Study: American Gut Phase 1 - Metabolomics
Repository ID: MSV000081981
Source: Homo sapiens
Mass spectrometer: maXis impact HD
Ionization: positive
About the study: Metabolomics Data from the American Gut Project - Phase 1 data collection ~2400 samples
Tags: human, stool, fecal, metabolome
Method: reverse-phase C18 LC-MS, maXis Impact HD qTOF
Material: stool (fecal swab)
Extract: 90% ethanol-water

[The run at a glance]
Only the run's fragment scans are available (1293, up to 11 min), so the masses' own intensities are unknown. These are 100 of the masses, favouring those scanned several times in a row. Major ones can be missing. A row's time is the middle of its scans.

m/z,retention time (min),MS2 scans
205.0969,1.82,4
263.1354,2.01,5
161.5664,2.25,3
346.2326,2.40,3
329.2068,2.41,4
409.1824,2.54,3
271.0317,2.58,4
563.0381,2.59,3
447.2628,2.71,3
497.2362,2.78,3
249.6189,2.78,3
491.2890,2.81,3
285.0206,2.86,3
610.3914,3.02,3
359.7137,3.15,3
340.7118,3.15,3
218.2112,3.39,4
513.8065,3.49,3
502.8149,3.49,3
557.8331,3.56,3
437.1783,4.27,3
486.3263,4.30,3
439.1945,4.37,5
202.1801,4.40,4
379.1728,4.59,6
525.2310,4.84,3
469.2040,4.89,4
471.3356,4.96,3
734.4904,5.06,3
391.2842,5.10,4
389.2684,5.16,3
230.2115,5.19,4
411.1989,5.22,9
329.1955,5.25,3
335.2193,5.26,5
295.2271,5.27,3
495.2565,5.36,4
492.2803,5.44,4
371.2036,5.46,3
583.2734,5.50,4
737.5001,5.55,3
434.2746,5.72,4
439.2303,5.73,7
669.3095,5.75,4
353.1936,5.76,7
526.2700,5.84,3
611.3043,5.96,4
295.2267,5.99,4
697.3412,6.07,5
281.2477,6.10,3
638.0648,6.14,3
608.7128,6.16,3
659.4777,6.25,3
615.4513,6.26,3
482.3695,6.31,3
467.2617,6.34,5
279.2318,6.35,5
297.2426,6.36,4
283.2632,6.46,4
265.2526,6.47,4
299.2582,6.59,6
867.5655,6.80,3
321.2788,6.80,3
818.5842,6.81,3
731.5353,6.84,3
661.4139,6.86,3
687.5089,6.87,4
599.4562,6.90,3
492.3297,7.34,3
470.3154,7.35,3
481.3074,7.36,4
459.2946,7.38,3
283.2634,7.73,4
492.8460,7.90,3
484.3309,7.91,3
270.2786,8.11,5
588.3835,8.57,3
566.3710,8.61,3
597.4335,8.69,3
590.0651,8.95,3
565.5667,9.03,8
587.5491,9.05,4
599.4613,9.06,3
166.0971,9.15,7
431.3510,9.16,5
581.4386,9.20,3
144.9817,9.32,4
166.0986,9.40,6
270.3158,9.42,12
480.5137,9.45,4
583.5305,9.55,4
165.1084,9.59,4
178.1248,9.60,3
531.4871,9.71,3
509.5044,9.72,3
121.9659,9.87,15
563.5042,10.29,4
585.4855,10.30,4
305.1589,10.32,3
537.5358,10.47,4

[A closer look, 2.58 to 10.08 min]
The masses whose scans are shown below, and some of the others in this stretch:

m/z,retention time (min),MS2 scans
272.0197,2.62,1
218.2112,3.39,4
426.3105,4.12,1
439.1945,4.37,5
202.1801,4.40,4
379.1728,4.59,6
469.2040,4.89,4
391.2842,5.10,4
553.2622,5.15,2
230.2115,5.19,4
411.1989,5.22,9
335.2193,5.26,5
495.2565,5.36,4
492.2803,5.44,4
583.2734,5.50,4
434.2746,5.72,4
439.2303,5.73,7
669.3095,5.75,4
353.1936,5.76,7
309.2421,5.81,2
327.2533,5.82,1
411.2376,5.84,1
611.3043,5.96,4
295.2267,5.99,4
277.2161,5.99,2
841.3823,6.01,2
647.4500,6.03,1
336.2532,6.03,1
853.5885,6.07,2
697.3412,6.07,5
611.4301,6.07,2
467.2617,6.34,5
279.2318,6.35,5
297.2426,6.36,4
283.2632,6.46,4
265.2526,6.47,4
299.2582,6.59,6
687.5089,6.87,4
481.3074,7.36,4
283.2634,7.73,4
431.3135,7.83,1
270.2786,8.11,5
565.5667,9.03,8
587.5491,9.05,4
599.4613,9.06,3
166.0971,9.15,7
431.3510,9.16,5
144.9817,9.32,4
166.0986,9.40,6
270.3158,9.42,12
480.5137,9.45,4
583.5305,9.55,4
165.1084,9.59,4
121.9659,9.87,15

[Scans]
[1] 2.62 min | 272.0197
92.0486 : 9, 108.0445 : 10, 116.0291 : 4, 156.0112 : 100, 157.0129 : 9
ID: Small ions: 92.0486 C6H6N+. Ranked ion formulas (unconfirmed): C8H11NNaO6S+ 0.36.

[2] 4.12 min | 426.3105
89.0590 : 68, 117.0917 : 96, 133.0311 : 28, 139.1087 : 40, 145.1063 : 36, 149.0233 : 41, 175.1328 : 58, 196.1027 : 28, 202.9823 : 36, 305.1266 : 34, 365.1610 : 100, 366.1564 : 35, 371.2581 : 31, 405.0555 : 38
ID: Small ions: 117.0917 C6H13O2+, 89.0590 C4H9O2+. Possible markers: 89.0590 (polyethylene glycol unit).

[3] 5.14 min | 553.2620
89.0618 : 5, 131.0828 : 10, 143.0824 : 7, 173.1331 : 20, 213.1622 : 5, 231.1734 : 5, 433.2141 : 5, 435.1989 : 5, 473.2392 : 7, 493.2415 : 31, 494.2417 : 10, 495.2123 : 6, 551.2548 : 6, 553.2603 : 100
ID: Composition C26H42NaO11+; not identified further.
Peak formulas, by exact mass:
- 173.1331 C13H17+
- 231.1734 C16H23O+
- 473.2392 C23H37O10+ (loss of C3H5NaO)

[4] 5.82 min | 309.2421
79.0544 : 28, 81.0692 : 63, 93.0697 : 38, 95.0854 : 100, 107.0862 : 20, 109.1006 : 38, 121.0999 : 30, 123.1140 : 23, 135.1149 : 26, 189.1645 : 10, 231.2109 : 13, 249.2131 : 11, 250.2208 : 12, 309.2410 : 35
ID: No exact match. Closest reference: Avocadene 2-acetate, C=CCCCCCCCCCCCC(O)CC(CO)OC(C)=O ([M+H-H2O]+ 311.2581), shifted by -2.0157 (-H2). Ion formula C19H33O3+. The link is tentative.
Peak formulas, by exact mass:
- 79.0544 C6H7+
- 81.0692 C6H9+
- 93.0697 C7H9+
- 95.0854 C7H11+
- 107.0862 C8H11+
- 109.1006 C8H13+
- 121.0999 C9H13+
- 231.2109 C17H27+ (loss of C2H6O3)
- 309.2410 C19H33O3+ precursor

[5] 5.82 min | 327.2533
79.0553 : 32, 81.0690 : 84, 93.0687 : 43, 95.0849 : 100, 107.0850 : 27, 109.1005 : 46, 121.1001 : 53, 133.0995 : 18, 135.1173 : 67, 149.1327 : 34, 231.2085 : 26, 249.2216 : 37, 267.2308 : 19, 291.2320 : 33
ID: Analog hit: Avocadene 2-acetate | C=CCCCCCCCCCCCC(O)CC(CO)OC(C)=O | [M+H]+ | delta -2.0157 | -H2. Likely C19H34O4, observed as [M+H]+. Likely change: two fewer hydrogens (one more ring or double bond). The scaffold is a hypothesis.
Peak formulas, by exact mass:
- 81.0690 C6H9+
- 93.0687 C7H9+
- 95.0849 C7H11+
- 107.0850 C8H11+
- 109.1005 C8H13+
- 121.1001 C9H13+
- 135.1173 C10H15+
- 149.1327 C11H17+
- 249.2216 C17H29O+ (loss of C2H6O3)
- 267.2308 C17H31O2+ (loss of C2H4O2)

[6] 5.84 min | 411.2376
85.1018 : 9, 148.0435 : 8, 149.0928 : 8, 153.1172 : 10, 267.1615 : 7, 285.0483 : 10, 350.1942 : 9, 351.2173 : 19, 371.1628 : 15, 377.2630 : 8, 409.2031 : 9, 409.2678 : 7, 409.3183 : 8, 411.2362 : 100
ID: Ion formula probably C22H35O7+.

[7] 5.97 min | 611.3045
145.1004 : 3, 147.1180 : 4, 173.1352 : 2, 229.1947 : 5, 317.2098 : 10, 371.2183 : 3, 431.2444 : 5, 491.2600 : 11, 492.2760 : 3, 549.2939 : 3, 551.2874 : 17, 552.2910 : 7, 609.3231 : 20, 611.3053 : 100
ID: Ion formula probably C29H48NaO12+. This scan alone may not settle the call.
Peak formulas, by exact mass:
- 145.1004 C11H13+
- 229.1947 C17H25+
- 371.2183 C21H32NaO4+
- 551.2874 C29H43O10+
- 611.3053 C29H48NaO12+ precursor

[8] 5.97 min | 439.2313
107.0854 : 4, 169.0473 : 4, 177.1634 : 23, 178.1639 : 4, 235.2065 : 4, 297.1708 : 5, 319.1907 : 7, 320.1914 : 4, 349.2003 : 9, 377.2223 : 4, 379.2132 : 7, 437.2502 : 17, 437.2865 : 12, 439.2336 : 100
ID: Small ions: 107.0854 C8H11+.

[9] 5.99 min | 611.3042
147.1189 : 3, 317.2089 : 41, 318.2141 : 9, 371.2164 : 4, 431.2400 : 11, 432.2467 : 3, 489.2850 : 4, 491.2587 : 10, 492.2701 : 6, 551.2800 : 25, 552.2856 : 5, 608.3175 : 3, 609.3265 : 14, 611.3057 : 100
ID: Likely formula C29H48O12 ([M+Na]+, ion C29H48NaO12+).
Peak formulas, by exact mass:
- 371.2164 C21H32NaO4+
- 431.2400 C23H36NaO6+
- 489.2850 C28H41O7+
- 491.2587 C25H40NaO8+
- 551.2800 C27H44NaO10+ (loss of C2H4O2)
- 611.3057 C29H48NaO12+ precursor

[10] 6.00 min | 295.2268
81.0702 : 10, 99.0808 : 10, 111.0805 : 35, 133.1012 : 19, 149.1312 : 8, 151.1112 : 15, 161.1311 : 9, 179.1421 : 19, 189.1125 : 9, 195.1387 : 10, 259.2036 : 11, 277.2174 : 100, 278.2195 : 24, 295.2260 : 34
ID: Likely formula C18H30O3 ([M+H]+, ion C18H31O3+).

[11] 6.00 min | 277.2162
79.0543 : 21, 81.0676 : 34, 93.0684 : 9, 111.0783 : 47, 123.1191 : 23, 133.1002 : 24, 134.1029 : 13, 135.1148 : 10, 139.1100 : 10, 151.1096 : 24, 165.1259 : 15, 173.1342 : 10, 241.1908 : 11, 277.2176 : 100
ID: Composition C18H29O2+; not identified further.

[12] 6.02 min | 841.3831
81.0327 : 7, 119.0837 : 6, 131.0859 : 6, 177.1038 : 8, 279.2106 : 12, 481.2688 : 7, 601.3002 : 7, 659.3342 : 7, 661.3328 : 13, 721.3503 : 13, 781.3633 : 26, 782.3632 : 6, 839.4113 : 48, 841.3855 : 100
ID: Ion formula probably C39H62NaO18+. This ion alone may not settle the call.

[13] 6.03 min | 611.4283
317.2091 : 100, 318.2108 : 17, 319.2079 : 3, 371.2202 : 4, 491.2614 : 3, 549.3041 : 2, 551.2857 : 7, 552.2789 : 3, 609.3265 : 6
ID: Elutes with scan 10, and together they fit one molecule, C18H30O3, as [M+H]+ there and [2M+Na]+ here. The ion is then C36H60NaO6+.

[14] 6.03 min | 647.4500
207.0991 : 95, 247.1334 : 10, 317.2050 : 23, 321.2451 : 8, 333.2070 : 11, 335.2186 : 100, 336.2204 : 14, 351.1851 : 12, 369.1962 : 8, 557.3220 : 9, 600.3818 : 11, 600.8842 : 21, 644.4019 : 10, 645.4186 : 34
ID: Ion formula probably C36H64NaO8+.
Peak formulas, by exact mass:
- 207.0991 C10H16NaO3+
- 247.1334 C15H19O3+
- 333.2070 C20H29O4+
- 335.2186 C18H32NaO4+

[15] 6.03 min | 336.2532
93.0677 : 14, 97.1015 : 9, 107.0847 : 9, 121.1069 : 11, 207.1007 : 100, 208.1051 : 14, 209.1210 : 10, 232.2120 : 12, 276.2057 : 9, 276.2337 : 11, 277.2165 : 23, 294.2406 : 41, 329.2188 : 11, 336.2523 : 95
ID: Composition C20H34NO3+; not identified further.
Peak formulas, by exact mass:
- 97.1015 C7H13+
- 107.0847 C8H11+
- 207.1007 C12H15O3+
- 277.2165 C18H29O2+ (loss of C2H5NO)
- 294.2406 C18H32NO2+ (loss of C2H2O)
- 336.2523 C20H34NO3+ precursor
Chance of each structure for C20H30O3 [M+NH4]+:
- Steviol, C=C1CC23CCC4C(C)(C(=O)O)CCCC4(C)C2CCC1(O)C3 (0.16)
- C=CC(C)=CCC1C(=C)CCC2C(C)(C(=O)O)CC(O)CC12C (0.03)
- other (0.81)

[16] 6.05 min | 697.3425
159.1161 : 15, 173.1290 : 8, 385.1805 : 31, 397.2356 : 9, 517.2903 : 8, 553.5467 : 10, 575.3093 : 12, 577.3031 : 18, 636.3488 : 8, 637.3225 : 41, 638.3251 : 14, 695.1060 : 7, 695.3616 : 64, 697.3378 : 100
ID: Ion formula probably C33H54NaO14+. This scan alone may not settle the call.
Peak formulas, by exact mass:
- 159.1161 C12H15+
- 385.1805 C17H30NaO8+
- 397.2356 C23H34NaO4+
- 577.3031 C31H45O10+
- 636.3488 C32H53NaO11+•
- 637.3225 C33H49O12+
- 697.3378 C33H54NaO14+ precursor

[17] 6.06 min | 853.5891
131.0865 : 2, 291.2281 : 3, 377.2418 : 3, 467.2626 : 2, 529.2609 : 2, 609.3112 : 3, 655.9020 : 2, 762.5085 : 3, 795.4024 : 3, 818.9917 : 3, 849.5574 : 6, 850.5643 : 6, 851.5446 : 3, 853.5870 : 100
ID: Ion formula probably C42H86NaO15+. This ion alone may not settle the call.

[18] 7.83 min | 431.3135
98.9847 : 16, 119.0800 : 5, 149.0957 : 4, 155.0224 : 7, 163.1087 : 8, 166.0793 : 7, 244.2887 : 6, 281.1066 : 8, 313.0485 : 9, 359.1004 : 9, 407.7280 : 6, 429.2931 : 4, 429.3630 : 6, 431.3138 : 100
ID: Ion formula probably C25H44NaO4+. This ion alone may not settle the call.

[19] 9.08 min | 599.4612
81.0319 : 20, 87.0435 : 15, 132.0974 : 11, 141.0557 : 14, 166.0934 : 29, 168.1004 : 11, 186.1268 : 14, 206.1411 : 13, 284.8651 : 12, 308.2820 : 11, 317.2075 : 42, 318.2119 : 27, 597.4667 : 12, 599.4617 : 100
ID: Ion formula probably C36H64NaO5+. This scan alone may not settle the call.

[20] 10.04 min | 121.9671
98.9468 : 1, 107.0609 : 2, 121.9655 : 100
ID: Likely inorganic or metal-containing ion. This scan alone may not settle the call.

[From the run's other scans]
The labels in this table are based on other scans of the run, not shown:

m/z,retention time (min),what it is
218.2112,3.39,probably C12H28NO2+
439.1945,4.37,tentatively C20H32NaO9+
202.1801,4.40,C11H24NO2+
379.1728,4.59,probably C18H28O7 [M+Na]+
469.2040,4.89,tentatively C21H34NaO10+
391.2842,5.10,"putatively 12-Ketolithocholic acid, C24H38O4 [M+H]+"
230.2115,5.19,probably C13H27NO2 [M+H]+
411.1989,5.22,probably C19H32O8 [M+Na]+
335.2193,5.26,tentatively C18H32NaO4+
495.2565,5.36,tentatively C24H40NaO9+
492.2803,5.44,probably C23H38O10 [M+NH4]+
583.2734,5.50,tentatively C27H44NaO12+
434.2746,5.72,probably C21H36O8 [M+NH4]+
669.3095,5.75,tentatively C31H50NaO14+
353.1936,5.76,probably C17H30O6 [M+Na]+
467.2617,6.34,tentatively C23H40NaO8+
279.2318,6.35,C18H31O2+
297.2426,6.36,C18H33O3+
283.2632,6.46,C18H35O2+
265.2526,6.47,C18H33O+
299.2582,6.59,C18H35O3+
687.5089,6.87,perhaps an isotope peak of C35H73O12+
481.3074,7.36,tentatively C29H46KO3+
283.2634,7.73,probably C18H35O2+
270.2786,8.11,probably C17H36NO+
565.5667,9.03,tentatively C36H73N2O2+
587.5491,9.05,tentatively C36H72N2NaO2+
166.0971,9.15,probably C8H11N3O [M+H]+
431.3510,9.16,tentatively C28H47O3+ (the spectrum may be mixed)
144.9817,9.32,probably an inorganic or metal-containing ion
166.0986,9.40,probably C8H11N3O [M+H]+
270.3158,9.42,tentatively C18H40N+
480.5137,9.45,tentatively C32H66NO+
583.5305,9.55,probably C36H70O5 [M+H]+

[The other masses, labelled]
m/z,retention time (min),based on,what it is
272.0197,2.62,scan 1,unassigned
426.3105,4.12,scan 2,unassigned
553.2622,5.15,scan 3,C26H42NaO11+
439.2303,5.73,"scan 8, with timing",probably [M+Na]+ of the molecule that gives 434.2746 (C21H36O8)
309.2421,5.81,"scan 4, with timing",probably [M+H-H2O]+ of the molecule that gives 327.2533 (C19H34O4)
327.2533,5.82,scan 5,probably C19H34O4 [M+H]+
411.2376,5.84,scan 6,tentatively C22H35O7+
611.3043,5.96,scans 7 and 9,probably C29H48O12 [M+Na]+
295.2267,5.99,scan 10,probably C18H30O3 [M+H]+
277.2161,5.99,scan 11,probably C18H29O2+
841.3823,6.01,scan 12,tentatively C39H62NaO18+
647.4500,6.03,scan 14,tentatively C36H64NaO8+
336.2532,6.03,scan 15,C20H34NO3+
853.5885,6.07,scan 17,tentatively C42H86NaO15+
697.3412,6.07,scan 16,tentatively C33H54NaO14+
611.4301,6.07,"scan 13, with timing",probably [2M+Na]+ of the molecule that gives 295.2267 (C18H30O3)
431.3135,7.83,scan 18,tentatively C25H44NaO4+
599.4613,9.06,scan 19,tentatively C36H64NaO5+
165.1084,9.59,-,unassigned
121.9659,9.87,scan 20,probably an inorganic or metal-containing ion

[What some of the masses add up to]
- At 5.72 min, 2 masses probably come from one molecule, C21H36O8: 434.2746 [M+NH4]+ and 439.2303 [M+Na]+.
- At 5.82 min, 2 masses probably come from one molecule, C19H34O4: 327.2533 [M+H]+ and 309.2421 [M+H-H2O]+.
- At 5.99 min, 2 masses probably come from one molecule, C18H30O3: 295.2267 [M+H]+ and 611.4301 [2M+Na]+.